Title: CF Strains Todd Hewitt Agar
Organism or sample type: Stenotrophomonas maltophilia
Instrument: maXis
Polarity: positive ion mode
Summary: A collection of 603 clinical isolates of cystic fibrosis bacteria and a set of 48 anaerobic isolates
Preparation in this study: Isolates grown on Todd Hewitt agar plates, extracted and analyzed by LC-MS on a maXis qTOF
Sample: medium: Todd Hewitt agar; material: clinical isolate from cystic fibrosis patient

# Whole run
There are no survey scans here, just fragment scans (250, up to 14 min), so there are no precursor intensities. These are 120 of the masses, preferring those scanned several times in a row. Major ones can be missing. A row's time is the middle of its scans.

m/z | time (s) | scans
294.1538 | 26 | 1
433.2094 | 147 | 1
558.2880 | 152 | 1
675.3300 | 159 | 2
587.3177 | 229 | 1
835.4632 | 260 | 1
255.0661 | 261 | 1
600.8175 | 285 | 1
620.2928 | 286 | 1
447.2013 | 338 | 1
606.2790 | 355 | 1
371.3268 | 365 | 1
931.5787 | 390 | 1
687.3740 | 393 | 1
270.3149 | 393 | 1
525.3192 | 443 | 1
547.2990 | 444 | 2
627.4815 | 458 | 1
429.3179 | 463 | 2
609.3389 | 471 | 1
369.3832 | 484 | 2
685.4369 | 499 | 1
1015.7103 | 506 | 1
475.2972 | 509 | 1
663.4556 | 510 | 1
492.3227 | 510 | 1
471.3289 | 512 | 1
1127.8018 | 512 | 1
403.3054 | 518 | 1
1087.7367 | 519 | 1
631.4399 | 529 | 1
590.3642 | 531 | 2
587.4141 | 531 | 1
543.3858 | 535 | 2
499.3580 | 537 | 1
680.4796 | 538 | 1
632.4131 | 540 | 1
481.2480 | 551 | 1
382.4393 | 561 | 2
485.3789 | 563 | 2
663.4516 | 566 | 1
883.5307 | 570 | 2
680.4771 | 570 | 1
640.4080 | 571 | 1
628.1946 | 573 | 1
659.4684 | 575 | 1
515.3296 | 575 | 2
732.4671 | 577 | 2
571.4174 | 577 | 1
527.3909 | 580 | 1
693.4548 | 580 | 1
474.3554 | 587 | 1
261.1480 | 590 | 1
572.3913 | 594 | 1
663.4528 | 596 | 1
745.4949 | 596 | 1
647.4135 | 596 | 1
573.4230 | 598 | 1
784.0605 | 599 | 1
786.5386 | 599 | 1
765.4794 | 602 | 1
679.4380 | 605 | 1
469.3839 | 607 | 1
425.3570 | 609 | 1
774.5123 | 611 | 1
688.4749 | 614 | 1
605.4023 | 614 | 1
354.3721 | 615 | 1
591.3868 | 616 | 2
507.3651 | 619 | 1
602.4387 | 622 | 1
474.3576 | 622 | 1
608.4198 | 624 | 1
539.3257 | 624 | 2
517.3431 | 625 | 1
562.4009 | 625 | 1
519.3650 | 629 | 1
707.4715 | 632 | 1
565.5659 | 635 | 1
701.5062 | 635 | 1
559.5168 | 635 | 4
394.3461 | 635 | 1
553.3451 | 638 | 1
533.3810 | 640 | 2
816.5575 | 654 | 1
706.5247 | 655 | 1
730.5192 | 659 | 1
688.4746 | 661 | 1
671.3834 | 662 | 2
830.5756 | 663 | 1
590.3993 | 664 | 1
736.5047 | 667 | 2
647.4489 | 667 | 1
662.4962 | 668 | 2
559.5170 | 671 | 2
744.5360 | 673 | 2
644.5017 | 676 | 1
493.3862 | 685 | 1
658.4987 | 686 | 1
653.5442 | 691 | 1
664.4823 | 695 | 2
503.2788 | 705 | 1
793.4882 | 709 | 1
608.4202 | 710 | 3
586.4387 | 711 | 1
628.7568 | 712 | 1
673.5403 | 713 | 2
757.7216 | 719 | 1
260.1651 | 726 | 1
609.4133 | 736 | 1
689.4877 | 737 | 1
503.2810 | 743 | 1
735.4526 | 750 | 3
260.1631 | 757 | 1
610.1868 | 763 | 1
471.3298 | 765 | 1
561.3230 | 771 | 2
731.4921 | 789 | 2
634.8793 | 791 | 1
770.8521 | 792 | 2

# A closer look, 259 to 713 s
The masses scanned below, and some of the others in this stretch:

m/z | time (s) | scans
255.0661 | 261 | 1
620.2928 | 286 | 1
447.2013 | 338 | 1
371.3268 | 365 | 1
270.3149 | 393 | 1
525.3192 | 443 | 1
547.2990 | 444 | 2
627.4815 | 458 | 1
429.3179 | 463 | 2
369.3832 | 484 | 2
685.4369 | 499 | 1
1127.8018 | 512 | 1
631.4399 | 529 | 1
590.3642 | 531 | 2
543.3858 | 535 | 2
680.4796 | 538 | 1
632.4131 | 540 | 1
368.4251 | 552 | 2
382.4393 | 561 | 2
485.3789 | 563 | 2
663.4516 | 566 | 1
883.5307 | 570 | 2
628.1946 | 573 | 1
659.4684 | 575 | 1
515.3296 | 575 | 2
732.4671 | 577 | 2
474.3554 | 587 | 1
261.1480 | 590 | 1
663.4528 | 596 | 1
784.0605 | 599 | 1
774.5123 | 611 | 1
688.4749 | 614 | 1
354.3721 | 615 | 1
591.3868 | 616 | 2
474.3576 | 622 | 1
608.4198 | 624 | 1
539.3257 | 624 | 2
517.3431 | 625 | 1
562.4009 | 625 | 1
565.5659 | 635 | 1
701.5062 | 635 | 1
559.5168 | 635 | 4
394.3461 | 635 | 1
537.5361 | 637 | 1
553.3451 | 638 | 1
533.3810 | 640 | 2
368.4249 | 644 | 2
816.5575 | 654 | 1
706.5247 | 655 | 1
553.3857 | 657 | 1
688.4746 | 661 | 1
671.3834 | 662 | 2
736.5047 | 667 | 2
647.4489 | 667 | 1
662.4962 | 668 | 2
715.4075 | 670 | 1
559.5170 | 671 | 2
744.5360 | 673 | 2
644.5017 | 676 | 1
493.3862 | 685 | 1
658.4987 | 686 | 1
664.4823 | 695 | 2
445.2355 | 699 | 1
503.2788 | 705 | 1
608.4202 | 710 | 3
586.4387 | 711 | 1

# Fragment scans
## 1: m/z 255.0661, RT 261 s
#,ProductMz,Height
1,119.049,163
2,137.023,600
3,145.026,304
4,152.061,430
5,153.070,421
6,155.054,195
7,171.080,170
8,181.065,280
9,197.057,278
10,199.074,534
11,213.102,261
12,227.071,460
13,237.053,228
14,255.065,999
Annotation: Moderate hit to Daidzein, O=c1c(-c2ccc(O)cc2)coc2cc(O)ccc12; C15H10O4 as [M+H]+. The formula is firmer than the structure. The spectrum does not separate it from Hispidol (O=C1C(=Cc2ccc(O)cc2)Oc2cc(O)ccc21). Compound class: Phenylpropanoids and polyketides / Isoflavonoids.
Annotated peaks:
  m/z 255.065 precursor
  m/z 237.053 C15H9O3+ (H2O lost)
  m/z 227.071 C14H11O3+ (CO lost)
  m/z 199.074 C13H11O2+ (C2O2 lost)
  m/z 181.065 C13H9O+ (C2H2O3 lost)
  m/z 171.080 C12H11O+ (C3O3 lost)
  m/z 153.070 C12H9+
  m/z 137.023 C7H5O3+
  m/z 119.049 C8H7O+

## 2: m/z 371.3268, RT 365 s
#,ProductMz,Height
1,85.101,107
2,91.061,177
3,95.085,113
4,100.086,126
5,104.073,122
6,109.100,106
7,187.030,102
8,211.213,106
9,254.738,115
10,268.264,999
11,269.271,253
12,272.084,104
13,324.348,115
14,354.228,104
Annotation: Ion formula C21H43N2O3+; adduct and structure open. Estimated probability 0.96.
Annotated peaks:
  m/z 268.264 C17H34NO+
  m/z 109.100 C8H13+
  m/z 95.085 C7H11+
  m/z 85.101 C6H13+

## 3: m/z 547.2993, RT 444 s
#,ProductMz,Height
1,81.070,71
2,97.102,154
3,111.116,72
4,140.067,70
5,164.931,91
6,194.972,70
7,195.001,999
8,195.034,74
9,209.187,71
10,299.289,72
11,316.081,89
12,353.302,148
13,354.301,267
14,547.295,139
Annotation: Tentatively the lipid LPG 19:1 (C25H49O9P, [M+Na]+). Estimated probability 0.58.
Annotated peaks:
  m/z 547.295 precursor
  m/z 209.187 C12H26NaO+
  m/z 195.001 C3H9NaO6P+
  m/z 111.116 C8H15+
  m/z 97.102 C7H13+
  m/z 81.070 C6H9+

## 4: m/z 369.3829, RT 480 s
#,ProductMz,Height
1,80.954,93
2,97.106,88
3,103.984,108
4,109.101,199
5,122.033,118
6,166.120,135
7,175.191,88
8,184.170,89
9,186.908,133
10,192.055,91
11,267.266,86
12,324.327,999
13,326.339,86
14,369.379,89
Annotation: Ion formula probably C23H49N2O+. Estimated probability 0.79.
Annotated peaks:
  m/z 369.379 precursor
  m/z 326.339 C21H44NO+ (C2H5N lost)
  m/z 324.327 C21H42NO+ (C2H7N lost)
  m/z 267.266 C18H35O+
  m/z 184.170 C11H22NO+
  m/z 109.101 C8H13+

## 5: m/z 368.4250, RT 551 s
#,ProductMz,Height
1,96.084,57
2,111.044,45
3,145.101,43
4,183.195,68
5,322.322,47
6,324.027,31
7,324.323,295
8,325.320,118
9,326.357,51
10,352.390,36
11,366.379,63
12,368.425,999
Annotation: Ion formula probably C25H54N+.

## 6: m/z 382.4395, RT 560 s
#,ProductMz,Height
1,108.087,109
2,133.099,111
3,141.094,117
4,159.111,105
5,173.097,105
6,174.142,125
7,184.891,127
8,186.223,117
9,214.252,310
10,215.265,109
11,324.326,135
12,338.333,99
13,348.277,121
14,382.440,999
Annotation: Ion formula probably C26H56N+.

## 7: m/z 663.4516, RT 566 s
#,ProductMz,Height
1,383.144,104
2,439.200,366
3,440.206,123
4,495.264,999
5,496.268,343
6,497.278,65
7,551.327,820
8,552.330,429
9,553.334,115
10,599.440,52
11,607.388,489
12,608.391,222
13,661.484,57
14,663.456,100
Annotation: C42H63O4P, seen as [M+H]+. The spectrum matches Tris(2,4-di-tert-butylphenyl)phosphate, CC(C)(C)c1ccc(OP(=O)(Oc2ccc(C(C)(C)C)cc2C(C)(C)C)Oc2ccc(C(C)(C)C)cc2C(C)(C)C)c(C(C)(C)C)c1 (MSI level 2). Stereochemistry is not determined. Compound class: Organic acids and derivatives / Organic phosphoric acids and derivatives.
Annotated peaks:
  m/z 663.456 precursor
  m/z 607.388 C38H56O4P+ (C4H8 lost)
  m/z 551.327 C34H48O4P+
  m/z 497.278 C30H42O4P+
  m/z 495.264 C30H40O4P+
  m/z 439.200 C26H32O4P+

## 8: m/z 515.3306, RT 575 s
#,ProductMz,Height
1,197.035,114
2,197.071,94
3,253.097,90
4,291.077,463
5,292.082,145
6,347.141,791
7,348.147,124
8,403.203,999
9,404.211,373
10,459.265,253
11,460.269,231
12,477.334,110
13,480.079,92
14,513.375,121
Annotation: Ion C31H48O4P+, likely [M+H]+ of C31H47O4P; structure open. Estimated probability 0.82.
Annotated peaks:
  m/z 459.265 C27H40O4P+ (C4H8 lost)
  m/z 403.203 C23H32O4P+
  m/z 347.141 C19H24O4P+
  m/z 291.077 C15H16O4P+
  m/z 253.097 C13H18O3P+
  m/z 197.035 C9H10O3P+
Ranked candidates for C31H47O4P [M+H]+:
  CC(=O)CP(=O)(Oc1ccc(C(C)(C)C)cc1C(C)(C)C)Oc1ccc(C(C)(C)C)cc1C(C)(C)C (in silico) 6%
  CC(C)(C)c1cc2c(c(C(C)(C)C)c1)OP(=O)(O)Oc1c(cc(C(C)(C)C)cc1C(C)(C)C)CCC2 6%
  something else 88%

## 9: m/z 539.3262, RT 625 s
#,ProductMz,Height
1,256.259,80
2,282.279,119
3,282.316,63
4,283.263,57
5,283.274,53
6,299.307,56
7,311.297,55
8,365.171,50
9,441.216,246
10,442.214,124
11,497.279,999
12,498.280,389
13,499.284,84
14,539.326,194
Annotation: Ion C31H49NaO4P+, likely [M+Na]+ of C31H49O4P; structure open. Estimated probability 0.88. Likely class: Organic phosphoric acids and derivatives. Another ion of the same compound would help confirm this.
Annotated peaks:
  m/z 539.326 precursor
  m/z 497.279 C28H43NaO4P+ (C3H6 lost)
  m/z 441.216 C24H35NaO4P+ (C7H14 lost)

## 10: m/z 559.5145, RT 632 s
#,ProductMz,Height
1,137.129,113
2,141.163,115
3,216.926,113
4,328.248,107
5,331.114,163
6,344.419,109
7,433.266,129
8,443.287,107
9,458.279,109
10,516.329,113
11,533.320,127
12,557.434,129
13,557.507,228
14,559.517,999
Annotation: Ion formula probably C34H68N2NaO2+. Another ion of the same compound would help confirm this.

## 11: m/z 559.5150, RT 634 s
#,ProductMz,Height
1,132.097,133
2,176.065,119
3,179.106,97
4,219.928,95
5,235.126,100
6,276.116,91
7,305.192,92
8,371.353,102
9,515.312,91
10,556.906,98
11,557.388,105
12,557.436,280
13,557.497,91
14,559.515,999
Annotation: Ion formula probably C34H68N2NaO2+. Another ion of the same compound would help confirm this.

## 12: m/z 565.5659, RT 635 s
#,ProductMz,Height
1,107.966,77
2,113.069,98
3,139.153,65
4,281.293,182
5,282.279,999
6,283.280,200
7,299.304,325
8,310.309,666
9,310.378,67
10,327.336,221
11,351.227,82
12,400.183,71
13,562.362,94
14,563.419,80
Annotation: Ion C36H73N2O2+, likely [M+H]+ of C36H72N2O2; structure open. Estimated probability 0.81.
Annotated peaks:
  m/z 327.336 C20H43N2O+
  m/z 310.309 C20H40NO+
  m/z 299.304 C18H39N2O+
  m/z 282.279 C18H36NO+
  m/z 281.293 C18H37N2+
Ranked candidates for C36H72N2O2 [M+H]+:
  N-[2-(hexadecanoylamino)ethyl]octadecanamide, CCCCCCCCCCCCCCCCCC(=O)NCCNC(=O)CCCCCCCCCCCCCCC 29%
  N-[4-(hexadecanoylamino)butyl]hexadecanamide, CCCCCCCCCCCCCCCC(=O)NCCCCNC(=O)CCCCCCCCCCCCCCC 12%
  something else 59%

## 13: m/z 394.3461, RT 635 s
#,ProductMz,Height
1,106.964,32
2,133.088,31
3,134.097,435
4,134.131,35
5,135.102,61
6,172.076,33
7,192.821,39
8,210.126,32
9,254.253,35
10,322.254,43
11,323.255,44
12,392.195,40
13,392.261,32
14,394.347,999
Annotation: Ion C28H44N+, likely [M+H]+ of C28H43N; structure open. Estimated probability 0.75. Likely class: Benzene and substituted derivatives.
Annotated peaks:
  m/z 394.347 precursor
  m/z 322.254 C23H32N+ (C5H12 lost)
  m/z 210.126 C15H16N+
  m/z 134.097 C9H12N+

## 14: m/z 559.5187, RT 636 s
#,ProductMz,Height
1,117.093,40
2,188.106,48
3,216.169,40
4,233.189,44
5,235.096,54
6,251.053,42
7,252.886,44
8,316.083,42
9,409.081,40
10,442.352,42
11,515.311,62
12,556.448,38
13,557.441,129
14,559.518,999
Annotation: Ion formula probably C34H68N2NaO2+. Another ion of the same compound would help confirm this.

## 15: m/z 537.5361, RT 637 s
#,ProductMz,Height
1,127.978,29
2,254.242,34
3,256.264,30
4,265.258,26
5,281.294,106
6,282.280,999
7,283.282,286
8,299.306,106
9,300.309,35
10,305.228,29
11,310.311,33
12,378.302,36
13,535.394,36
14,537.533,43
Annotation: Ion C34H69N2O2+, likely [M+H]+ of C34H68N2O2; structure open. This scan alone may not settle the call. Estimated probability 0.73.
Annotated peaks:
  m/z 537.533 precursor
  m/z 299.306 C18H39N2O+
  m/z 282.280 C18H36NO+
  m/z 281.294 C18H37N2+
Ranked candidates for C34H68N2O2 [M+H]+:
  N-[2-(hexadecanoylamino)ethyl]hexadecanamide, CCCCCCCCCCCCCCCC(=O)NCCNC(=O)CCCCCCCCCCCCCCC 19%
  2-hexyl-N-[2-(2-hexyldecanoylamino)ethyl]decanamide, CCCCCCCCC(CCCCCC)C(=O)NCCNC(=O)C(CCCCCC)CCCCCCCC 3%
  something else 78%

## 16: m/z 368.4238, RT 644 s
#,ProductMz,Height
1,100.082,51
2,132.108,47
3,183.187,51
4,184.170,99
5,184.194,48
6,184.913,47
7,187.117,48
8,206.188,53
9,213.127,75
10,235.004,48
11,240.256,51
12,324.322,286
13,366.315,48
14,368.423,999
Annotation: Ion formula probably C25H54N+. This scan alone may not settle the call.

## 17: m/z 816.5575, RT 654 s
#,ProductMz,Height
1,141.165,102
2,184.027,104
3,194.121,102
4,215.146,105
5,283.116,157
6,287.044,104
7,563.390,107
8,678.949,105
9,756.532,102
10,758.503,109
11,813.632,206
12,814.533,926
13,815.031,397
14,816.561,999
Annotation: Neutral losses: C2H4O2 to 756.532.

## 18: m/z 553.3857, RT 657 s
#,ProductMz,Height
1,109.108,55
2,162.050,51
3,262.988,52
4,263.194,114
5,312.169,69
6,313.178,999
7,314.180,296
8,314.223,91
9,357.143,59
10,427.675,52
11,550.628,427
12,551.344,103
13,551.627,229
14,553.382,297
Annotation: Tentatively vitamin e succinate, Cc1c(C)c2c(c(C)c1OC(=O)CCC(=O)O)CCC(C)(CCCC(C)CCCC(C)CCCC(C)C)O2 or a related isomer (C33H54O5, [M+Na]+).

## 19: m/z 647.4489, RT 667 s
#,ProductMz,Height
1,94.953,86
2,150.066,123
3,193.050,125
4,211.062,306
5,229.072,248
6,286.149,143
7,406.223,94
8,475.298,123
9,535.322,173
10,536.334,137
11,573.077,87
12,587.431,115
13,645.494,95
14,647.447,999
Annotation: Ion formula probably C36H64NaO8+. This scan alone may not settle the call.

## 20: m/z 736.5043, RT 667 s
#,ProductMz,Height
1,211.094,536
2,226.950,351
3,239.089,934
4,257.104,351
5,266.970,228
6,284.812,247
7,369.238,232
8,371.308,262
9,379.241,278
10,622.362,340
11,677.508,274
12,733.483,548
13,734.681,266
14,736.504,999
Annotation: Tentative formulas, best first: C38H76NO8P2+ 0.14.

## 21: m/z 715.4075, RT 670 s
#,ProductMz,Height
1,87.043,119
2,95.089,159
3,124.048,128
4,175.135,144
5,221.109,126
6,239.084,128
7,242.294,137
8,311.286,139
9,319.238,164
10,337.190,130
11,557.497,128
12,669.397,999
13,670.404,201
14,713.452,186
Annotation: Neutral losses: CH2O2 to 669.397. By mass alone: 87.043 C4H7O2+.

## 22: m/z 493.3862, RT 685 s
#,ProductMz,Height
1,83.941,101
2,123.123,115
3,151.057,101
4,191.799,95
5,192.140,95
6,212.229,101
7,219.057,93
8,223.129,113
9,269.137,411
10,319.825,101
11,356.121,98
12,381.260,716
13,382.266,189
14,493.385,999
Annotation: Ion formula probably C28H54NaO5+. This scan alone may not settle the call.

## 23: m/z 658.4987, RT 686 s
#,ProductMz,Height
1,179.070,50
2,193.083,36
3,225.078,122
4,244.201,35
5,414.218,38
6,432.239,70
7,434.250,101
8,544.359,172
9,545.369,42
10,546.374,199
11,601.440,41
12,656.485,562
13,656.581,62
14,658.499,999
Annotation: Tentative formulas, best first: C40H68NO6+ 0.08.

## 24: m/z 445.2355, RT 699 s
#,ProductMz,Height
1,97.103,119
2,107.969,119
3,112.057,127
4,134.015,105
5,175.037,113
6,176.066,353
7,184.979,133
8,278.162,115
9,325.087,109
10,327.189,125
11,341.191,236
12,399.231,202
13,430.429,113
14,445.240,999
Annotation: Neutral losses: CH2O2 to 399.231.

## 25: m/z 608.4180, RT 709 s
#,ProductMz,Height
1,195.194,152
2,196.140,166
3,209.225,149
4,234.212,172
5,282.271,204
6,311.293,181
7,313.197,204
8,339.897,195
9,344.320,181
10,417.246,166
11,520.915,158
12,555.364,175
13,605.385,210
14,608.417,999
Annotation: Ion formula probably C36H60NNaO3P+. Another ion of the same compound would help confirm this.

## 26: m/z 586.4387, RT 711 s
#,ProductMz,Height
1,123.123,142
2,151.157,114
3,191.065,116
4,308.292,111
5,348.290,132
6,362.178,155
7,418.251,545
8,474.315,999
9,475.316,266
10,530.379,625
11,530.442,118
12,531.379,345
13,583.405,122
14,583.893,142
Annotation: Ion C36H61NO3P+, likely [M+H]+ of C36H60NO3P; structure open. Estimated probability 0.77. Likely class: Benzene and substituted derivatives. This scan alone may not settle the call.
Annotated peaks:
  m/z 474.315 C28H45NO3P+
  m/z 418.251 C24H37NO3P+
Ranked candidates for C36H60NO3P [M+H]+:
  CCCCN(CCCC)P(=O)(Oc1ccc(C(C)(C)C)cc1C(C)(C)C)Oc1ccc(C(C)(C)C)cc1C(C)(C)C (in silico) 9%
  CC(C)(C)c1cc(C(C)(C)C)c(OP(N)(=O)Oc2c(C(C)(C)C)cc(C(C)(C)C)cc2C(C)(C)C)c(C(C)(C)C)c1 (in silico) 3%
  something else 88%

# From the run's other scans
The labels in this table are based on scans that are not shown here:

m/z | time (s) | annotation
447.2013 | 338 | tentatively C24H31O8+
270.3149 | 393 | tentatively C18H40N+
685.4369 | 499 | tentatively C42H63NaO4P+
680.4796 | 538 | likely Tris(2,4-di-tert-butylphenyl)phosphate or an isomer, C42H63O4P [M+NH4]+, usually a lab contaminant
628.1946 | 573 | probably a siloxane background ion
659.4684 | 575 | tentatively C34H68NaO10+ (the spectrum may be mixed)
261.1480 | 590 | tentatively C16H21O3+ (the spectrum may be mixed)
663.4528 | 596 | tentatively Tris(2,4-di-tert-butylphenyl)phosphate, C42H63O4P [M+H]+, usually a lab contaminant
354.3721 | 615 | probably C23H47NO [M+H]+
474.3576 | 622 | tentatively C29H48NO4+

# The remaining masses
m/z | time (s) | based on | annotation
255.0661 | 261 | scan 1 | tentatively Daidzein or an isomer, C15H10O4 [M+H]+
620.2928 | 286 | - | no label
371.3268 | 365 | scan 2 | C21H43N2O3+
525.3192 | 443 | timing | probably [M+H]+ of the molecule that gives 547.2990 (tentatively LPG 19:1)
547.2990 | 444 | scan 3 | tentatively LPG 19:1, C25H49O9P [M+Na]+
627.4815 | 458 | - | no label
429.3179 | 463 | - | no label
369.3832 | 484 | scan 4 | tentatively C23H49N2O+
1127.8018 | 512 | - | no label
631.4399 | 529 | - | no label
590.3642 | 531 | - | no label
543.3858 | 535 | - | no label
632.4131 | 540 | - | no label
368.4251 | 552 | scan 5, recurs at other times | tentatively C25H54N+ (perhaps background, or a peak's tail)
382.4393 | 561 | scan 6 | tentatively C26H56N+
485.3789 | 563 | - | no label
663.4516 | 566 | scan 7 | putatively Tris(2,4-di-tert-butylphenyl)phosphate, C42H63O4P [M+H]+, usually a lab contaminant
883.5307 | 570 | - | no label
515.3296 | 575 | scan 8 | probably C31H47O4P [M+H]+
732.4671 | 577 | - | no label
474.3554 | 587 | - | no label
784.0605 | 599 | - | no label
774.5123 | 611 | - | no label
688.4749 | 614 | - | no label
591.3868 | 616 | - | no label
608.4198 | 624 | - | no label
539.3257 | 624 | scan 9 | probably C31H49O4P [M+Na]+
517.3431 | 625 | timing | probably [M+H]+ of the molecule that gives 539.3257 (C31H49O4P)
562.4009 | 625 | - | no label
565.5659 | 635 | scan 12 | probably C36H72N2O2 [M+H]+
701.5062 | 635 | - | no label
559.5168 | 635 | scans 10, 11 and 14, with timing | probably [M+Na]+ of the molecule that gives 537.5361 (C34H68N2O2)
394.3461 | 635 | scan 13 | probably C28H43N [M+H]+
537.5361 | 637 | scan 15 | probably C34H68N2O2 [M+H]+
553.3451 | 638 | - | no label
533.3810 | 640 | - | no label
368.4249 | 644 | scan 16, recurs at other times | tentatively C25H54N+ (perhaps background, or a peak's tail)
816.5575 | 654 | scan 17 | no label
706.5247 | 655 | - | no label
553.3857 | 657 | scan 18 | tentatively vitamin e succinate or an isomer, C33H54O5 [M+Na]+
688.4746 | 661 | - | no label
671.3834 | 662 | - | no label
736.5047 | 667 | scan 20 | no label
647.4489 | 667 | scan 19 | tentatively C36H64NaO8+
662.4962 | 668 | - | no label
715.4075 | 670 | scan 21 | no label
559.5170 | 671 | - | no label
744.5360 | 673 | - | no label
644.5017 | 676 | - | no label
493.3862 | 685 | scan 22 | tentatively C28H54NaO5+
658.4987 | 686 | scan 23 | no label
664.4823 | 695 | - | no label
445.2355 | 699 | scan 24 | no label
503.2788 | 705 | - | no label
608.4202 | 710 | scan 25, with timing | probably [M+Na]+ of the molecule that gives 586.4387 (C36H60NO3P)
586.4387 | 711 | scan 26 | probably C36H60NO3P [M+H]+

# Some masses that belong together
- At 444 s, 2 masses probably come from one molecule, tentatively LPG 19:1 (C25H49O9P): 547.2990 [M+Na]+ and 525.3192 [M+H]+.
- At 624 s, 2 masses probably come from one molecule, C31H49O4P: 539.3257 [M+Na]+ and 517.3431 [M+H]+.
- At 637 s, 2 masses probably come from one molecule, C34H68N2O2: 537.5361 [M+H]+ and 559.5168 [M+Na]+.
- At 711 s, 2 masses probably come from one molecule, C36H60NO3P: 586.4387 [M+H]+ and 608.4202 [M+Na]+.